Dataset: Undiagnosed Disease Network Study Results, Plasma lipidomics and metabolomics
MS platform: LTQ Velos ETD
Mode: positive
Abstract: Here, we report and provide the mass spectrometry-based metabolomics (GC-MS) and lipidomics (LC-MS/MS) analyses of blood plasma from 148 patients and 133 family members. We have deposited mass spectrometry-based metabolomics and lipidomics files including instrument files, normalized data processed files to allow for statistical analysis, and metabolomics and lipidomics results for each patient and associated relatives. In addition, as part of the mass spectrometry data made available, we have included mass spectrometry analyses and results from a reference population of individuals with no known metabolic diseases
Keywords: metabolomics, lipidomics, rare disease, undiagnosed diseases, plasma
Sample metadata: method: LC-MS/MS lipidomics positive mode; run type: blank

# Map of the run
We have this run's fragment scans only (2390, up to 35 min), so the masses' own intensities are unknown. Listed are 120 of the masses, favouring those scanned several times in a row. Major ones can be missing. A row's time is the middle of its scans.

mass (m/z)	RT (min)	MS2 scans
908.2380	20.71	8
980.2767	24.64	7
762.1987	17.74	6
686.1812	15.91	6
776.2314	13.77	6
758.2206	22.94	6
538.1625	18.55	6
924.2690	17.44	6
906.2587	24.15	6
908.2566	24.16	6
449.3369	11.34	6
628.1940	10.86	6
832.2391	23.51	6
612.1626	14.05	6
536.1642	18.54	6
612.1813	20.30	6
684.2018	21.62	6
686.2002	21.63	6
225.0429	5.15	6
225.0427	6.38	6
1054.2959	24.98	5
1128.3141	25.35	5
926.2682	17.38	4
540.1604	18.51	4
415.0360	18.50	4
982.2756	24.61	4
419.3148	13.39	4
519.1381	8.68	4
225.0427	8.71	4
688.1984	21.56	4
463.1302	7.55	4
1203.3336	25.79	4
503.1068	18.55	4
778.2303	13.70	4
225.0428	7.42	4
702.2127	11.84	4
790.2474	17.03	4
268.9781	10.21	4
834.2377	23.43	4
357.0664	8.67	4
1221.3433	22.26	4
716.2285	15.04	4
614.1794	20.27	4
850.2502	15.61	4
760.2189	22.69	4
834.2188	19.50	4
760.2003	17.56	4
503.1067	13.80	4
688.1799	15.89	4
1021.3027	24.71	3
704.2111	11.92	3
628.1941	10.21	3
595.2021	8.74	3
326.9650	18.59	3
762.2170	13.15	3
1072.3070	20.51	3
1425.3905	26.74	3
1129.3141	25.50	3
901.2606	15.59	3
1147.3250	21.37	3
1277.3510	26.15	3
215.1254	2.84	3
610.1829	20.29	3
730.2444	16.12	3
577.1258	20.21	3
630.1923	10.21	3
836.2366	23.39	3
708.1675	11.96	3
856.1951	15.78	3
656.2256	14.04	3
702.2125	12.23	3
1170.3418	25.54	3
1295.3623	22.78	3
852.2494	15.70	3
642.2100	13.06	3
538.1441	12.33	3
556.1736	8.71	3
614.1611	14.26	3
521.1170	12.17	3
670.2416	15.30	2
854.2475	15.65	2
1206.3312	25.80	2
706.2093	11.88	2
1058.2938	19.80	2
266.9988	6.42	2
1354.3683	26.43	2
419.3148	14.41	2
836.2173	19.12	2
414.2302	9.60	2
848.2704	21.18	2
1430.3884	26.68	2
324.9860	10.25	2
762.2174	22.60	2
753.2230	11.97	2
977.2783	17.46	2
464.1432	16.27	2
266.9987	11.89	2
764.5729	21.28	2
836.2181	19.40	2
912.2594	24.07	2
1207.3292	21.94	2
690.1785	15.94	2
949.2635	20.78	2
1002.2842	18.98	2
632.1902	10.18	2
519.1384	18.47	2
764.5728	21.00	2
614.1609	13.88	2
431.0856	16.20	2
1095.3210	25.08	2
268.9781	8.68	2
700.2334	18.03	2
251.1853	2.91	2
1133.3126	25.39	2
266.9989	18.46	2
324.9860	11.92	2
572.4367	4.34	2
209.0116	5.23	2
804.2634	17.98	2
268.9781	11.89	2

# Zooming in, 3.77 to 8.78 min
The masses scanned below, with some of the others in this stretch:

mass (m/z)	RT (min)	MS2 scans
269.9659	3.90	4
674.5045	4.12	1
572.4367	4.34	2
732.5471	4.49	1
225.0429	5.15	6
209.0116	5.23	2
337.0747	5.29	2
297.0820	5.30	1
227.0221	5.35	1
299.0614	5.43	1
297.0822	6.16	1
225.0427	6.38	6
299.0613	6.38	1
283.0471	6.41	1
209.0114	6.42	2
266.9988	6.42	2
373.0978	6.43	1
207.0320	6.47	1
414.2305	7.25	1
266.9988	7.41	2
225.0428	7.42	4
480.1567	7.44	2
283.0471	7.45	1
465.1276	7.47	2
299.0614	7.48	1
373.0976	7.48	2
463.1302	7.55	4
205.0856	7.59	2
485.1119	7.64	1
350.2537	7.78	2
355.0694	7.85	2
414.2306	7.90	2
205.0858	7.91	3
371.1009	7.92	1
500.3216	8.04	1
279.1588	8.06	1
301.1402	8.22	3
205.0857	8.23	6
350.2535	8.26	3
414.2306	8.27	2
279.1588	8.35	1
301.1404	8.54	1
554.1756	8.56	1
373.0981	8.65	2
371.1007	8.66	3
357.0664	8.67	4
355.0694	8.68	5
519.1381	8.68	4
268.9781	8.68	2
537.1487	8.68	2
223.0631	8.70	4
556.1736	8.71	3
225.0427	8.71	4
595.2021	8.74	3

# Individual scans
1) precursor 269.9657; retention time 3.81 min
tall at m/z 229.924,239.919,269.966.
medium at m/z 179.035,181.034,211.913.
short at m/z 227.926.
Reads as inorganic or metal-containing ion.

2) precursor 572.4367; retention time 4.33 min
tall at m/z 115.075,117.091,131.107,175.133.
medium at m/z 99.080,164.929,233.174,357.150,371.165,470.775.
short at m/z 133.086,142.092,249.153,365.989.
Ion C28H62NO10+, likely [M+NH4]+ of C28H58O10; structure open.
Ranked candidates for C28H58O10 [M+NH4]+: COCC(C)OCC(C)OCC(C)OCC(C)OCC(C)OCC(C)OCC(C)OCC(C)OCC(C)O 0.41; COC(C)COC(C)COC(C)COC(C)COC(C)COC(C)COC(C)COC(C)COC(C)CO 0.28; not listed 0.31

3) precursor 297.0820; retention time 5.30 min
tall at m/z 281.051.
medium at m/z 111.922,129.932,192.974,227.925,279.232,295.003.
[M+Na]+ of C12H13F3N2O2; best candidate, uncertain: Fluzinamide, CNC(=O)N1CC(Oc2cccc(C(F)(F)F)c2)C1.
Ranked candidates for C12H13F3N2O2 [M+Na]+: Fluzinamide, CNC(=O)N1CC(Oc2cccc(C(F)(F)F)c2)C1 0.62; not listed 0.38

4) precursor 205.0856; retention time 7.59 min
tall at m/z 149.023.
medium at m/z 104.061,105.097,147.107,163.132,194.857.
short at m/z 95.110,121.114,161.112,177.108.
Ion C12H13O3+, likely [M+H]+ of C12H12O3; structure open.

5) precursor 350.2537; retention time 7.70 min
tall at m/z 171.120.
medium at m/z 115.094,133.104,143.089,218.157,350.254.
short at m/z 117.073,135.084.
Candidate ion formulas, none certain: C18H40NOS2+ 0.14.

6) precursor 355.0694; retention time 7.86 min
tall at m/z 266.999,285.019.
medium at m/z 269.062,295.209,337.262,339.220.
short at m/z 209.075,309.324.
Reads as siloxane background ion. This scan alone may not settle the call.

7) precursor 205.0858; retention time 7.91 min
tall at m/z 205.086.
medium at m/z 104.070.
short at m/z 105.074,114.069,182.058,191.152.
Best ion formula, uncertain: C12H13O3+. This scan alone may not settle the call.

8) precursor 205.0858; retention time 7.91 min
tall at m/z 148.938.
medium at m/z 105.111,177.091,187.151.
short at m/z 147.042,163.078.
Best ion formula, uncertain: C12H13O3+. This scan alone may not settle the call. Some main peaks are unassigned, so the spectrum may be mixed.

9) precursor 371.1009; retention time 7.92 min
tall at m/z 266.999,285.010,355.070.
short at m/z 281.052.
Reads as siloxane background ion.

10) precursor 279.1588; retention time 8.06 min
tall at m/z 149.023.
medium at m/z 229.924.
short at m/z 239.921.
Ion C16H23O4+, likely [M+H]+ of C16H22O4; structure open. Likely class: Benzene and substituted derivatives.

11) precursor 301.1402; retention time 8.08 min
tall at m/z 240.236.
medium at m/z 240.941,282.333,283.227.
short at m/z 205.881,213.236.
The ion is C16H22NaO4+. This ion alone may not settle the call. Some main peaks are unassigned, so the spectrum may be mixed.

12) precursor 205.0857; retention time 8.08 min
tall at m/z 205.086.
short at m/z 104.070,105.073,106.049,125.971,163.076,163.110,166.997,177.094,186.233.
Best ion formula, uncertain: C12H13O3+. This scan alone may not settle the call.

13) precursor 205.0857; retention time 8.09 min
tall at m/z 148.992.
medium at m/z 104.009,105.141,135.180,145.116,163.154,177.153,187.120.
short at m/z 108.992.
Best ion formula, uncertain: C12H13O3+. This scan alone may not settle the call. Some main peaks are unassigned, so the spectrum may be mixed.

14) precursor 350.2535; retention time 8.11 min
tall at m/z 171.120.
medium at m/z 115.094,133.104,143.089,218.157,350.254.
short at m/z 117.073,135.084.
Candidate ion formulas, none certain: C18H40NOS2+ 0.14.

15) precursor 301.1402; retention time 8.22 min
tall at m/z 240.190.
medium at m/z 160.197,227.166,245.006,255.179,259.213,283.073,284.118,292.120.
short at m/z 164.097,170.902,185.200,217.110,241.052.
The ion is C16H22NaO4+. This ion alone may not settle the call. Some main peaks are unassigned, so the spectrum may be mixed.

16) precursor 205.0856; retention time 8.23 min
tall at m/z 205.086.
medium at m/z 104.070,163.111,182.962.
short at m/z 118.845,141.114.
Best ion formula, uncertain: C12H13O3+. This scan alone may not settle the call.

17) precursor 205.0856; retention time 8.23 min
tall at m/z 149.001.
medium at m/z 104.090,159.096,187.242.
Best ion formula, uncertain: C12H13O3+. This scan alone may not settle the call. Some main peaks are unassigned, so the spectrum may be mixed.

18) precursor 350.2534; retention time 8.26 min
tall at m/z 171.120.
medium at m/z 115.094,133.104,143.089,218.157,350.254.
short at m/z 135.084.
Candidate ion formulas, none certain: C18H40NOS2+ 0.11.

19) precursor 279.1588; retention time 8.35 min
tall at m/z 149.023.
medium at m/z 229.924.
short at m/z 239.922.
Ion C16H23O4+, likely [M+H]+ of C16H22O4; structure open. Likely class: Benzene and substituted derivatives.

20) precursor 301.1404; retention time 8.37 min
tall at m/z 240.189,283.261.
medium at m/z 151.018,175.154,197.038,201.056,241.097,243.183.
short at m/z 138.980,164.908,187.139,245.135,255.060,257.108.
The ion is C16H22NaO4+. This ion alone may not settle the call. Some main peaks are unassigned, so the spectrum may be mixed.

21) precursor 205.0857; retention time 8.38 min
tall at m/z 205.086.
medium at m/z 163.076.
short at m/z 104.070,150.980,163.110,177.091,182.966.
Best ion formula, uncertain: C12H13O3+. This scan alone may not settle the call.

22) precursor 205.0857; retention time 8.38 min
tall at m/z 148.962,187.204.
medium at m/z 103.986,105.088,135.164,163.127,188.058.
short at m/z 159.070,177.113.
Best ion formula, uncertain: C12H13O3+. This scan alone may not settle the call. Some main peaks are unassigned, so the spectrum may be mixed.

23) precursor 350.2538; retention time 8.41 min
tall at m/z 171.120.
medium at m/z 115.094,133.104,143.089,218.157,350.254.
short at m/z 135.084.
Candidate ion formulas, none certain: C18H40NOS2+ 0.15.

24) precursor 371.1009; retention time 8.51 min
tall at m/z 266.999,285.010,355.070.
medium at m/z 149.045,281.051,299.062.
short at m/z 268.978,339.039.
Reads as siloxane background ion. This scan alone may not settle the call.

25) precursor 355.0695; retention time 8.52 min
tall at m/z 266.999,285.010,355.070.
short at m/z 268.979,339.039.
Reads as siloxane background ion.

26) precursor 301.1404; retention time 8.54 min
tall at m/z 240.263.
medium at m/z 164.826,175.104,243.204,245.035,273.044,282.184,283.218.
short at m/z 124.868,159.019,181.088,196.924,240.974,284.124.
Best ion formula, uncertain: C16H22NaO4+. This scan alone may not settle the call. Some main peaks are unassigned, so the spectrum may be mixed.

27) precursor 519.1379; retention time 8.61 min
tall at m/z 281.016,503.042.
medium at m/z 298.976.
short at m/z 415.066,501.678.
Reads as siloxane background ion. This scan alone may not settle the call.

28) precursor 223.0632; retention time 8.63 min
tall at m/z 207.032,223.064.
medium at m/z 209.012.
Reads as siloxane background ion. This scan alone may not settle the call.

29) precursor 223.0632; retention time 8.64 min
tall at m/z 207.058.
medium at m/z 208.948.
Reads as siloxane background ion. This scan alone may not settle the call.

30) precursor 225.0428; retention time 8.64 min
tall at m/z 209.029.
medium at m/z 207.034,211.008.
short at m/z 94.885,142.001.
Reads as inorganic or metal-containing ion. This scan alone may not settle the call.

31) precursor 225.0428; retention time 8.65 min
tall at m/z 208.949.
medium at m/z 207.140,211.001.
Reads as inorganic or metal-containing ion.

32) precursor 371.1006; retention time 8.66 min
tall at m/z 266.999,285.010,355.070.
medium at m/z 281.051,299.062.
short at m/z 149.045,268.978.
Reads as siloxane background ion. This scan alone may not settle the call.

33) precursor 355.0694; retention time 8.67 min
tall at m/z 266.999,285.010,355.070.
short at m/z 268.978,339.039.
Reads as siloxane background ion.

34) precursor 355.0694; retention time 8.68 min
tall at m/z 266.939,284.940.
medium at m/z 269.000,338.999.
Reads as siloxane background ion. This scan alone may not settle the call.

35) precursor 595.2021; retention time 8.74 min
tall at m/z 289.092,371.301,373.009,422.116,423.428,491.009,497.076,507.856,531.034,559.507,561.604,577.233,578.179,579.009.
Neutral losses: NH3 to 578.179.

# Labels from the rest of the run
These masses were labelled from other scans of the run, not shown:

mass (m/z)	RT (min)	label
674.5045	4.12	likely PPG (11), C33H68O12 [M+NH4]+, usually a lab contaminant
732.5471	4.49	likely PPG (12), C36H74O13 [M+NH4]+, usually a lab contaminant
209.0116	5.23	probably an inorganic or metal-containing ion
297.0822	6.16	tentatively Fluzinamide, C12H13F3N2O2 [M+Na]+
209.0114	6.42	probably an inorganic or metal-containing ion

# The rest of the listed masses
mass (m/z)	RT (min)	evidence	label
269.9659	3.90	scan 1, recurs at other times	probably an inorganic or metal-containing ion (perhaps background, or a peak's tail)
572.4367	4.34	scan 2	probably C28H58O10 [M+NH4]+
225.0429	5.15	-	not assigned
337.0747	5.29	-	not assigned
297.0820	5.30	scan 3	tentatively Fluzinamide, C12H13F3N2O2 [M+Na]+
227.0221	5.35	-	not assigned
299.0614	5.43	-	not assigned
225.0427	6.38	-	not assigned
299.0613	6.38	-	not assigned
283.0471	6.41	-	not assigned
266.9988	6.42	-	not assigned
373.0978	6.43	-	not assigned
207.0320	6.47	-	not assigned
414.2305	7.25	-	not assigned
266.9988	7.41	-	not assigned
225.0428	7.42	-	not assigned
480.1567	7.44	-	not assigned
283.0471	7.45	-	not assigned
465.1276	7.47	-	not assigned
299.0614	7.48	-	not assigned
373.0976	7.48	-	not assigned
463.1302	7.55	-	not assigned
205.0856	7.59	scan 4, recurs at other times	probably C12H12O3 [M+H]+ (perhaps background, or a peak's tail)
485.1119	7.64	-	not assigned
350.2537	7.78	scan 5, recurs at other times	not assigned (perhaps background, or a peak's tail)
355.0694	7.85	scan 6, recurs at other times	probably a siloxane background ion (perhaps background, or a peak's tail)
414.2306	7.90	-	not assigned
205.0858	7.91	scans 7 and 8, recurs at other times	tentatively C12H13O3+ (perhaps background, or a peak's tail)
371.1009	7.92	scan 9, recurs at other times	probably a siloxane background ion (perhaps background, or a peak's tail)
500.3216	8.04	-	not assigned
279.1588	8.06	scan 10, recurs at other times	probably C16H22O4 [M+H]+ (perhaps background, or a peak's tail)
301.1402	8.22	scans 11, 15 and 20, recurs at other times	probably C16H22NaO4+ (the spectrum may be mixed) (perhaps background, or a peak's tail)
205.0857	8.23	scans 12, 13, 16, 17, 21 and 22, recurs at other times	tentatively C12H13O3+ (perhaps background, or a peak's tail)
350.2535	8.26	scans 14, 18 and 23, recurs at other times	not assigned (perhaps background, or a peak's tail)
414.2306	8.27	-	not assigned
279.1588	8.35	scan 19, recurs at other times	probably C16H22O4 [M+H]+ (perhaps background, or a peak's tail)
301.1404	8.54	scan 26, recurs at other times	tentatively C16H22NaO4+ (the spectrum may be mixed) (perhaps background, or a peak's tail)
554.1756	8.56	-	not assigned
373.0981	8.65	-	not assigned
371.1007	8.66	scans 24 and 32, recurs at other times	probably a siloxane background ion (perhaps background, or a peak's tail)
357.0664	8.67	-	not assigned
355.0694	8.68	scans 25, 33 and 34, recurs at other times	probably a siloxane background ion (perhaps background, or a peak's tail)
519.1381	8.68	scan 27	probably a siloxane background ion
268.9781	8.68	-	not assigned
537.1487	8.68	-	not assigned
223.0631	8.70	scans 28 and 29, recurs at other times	probably a siloxane background ion (perhaps background, or a peak's tail)
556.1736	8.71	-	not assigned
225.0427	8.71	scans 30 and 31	probably an inorganic or metal-containing ion
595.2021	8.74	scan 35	not assigned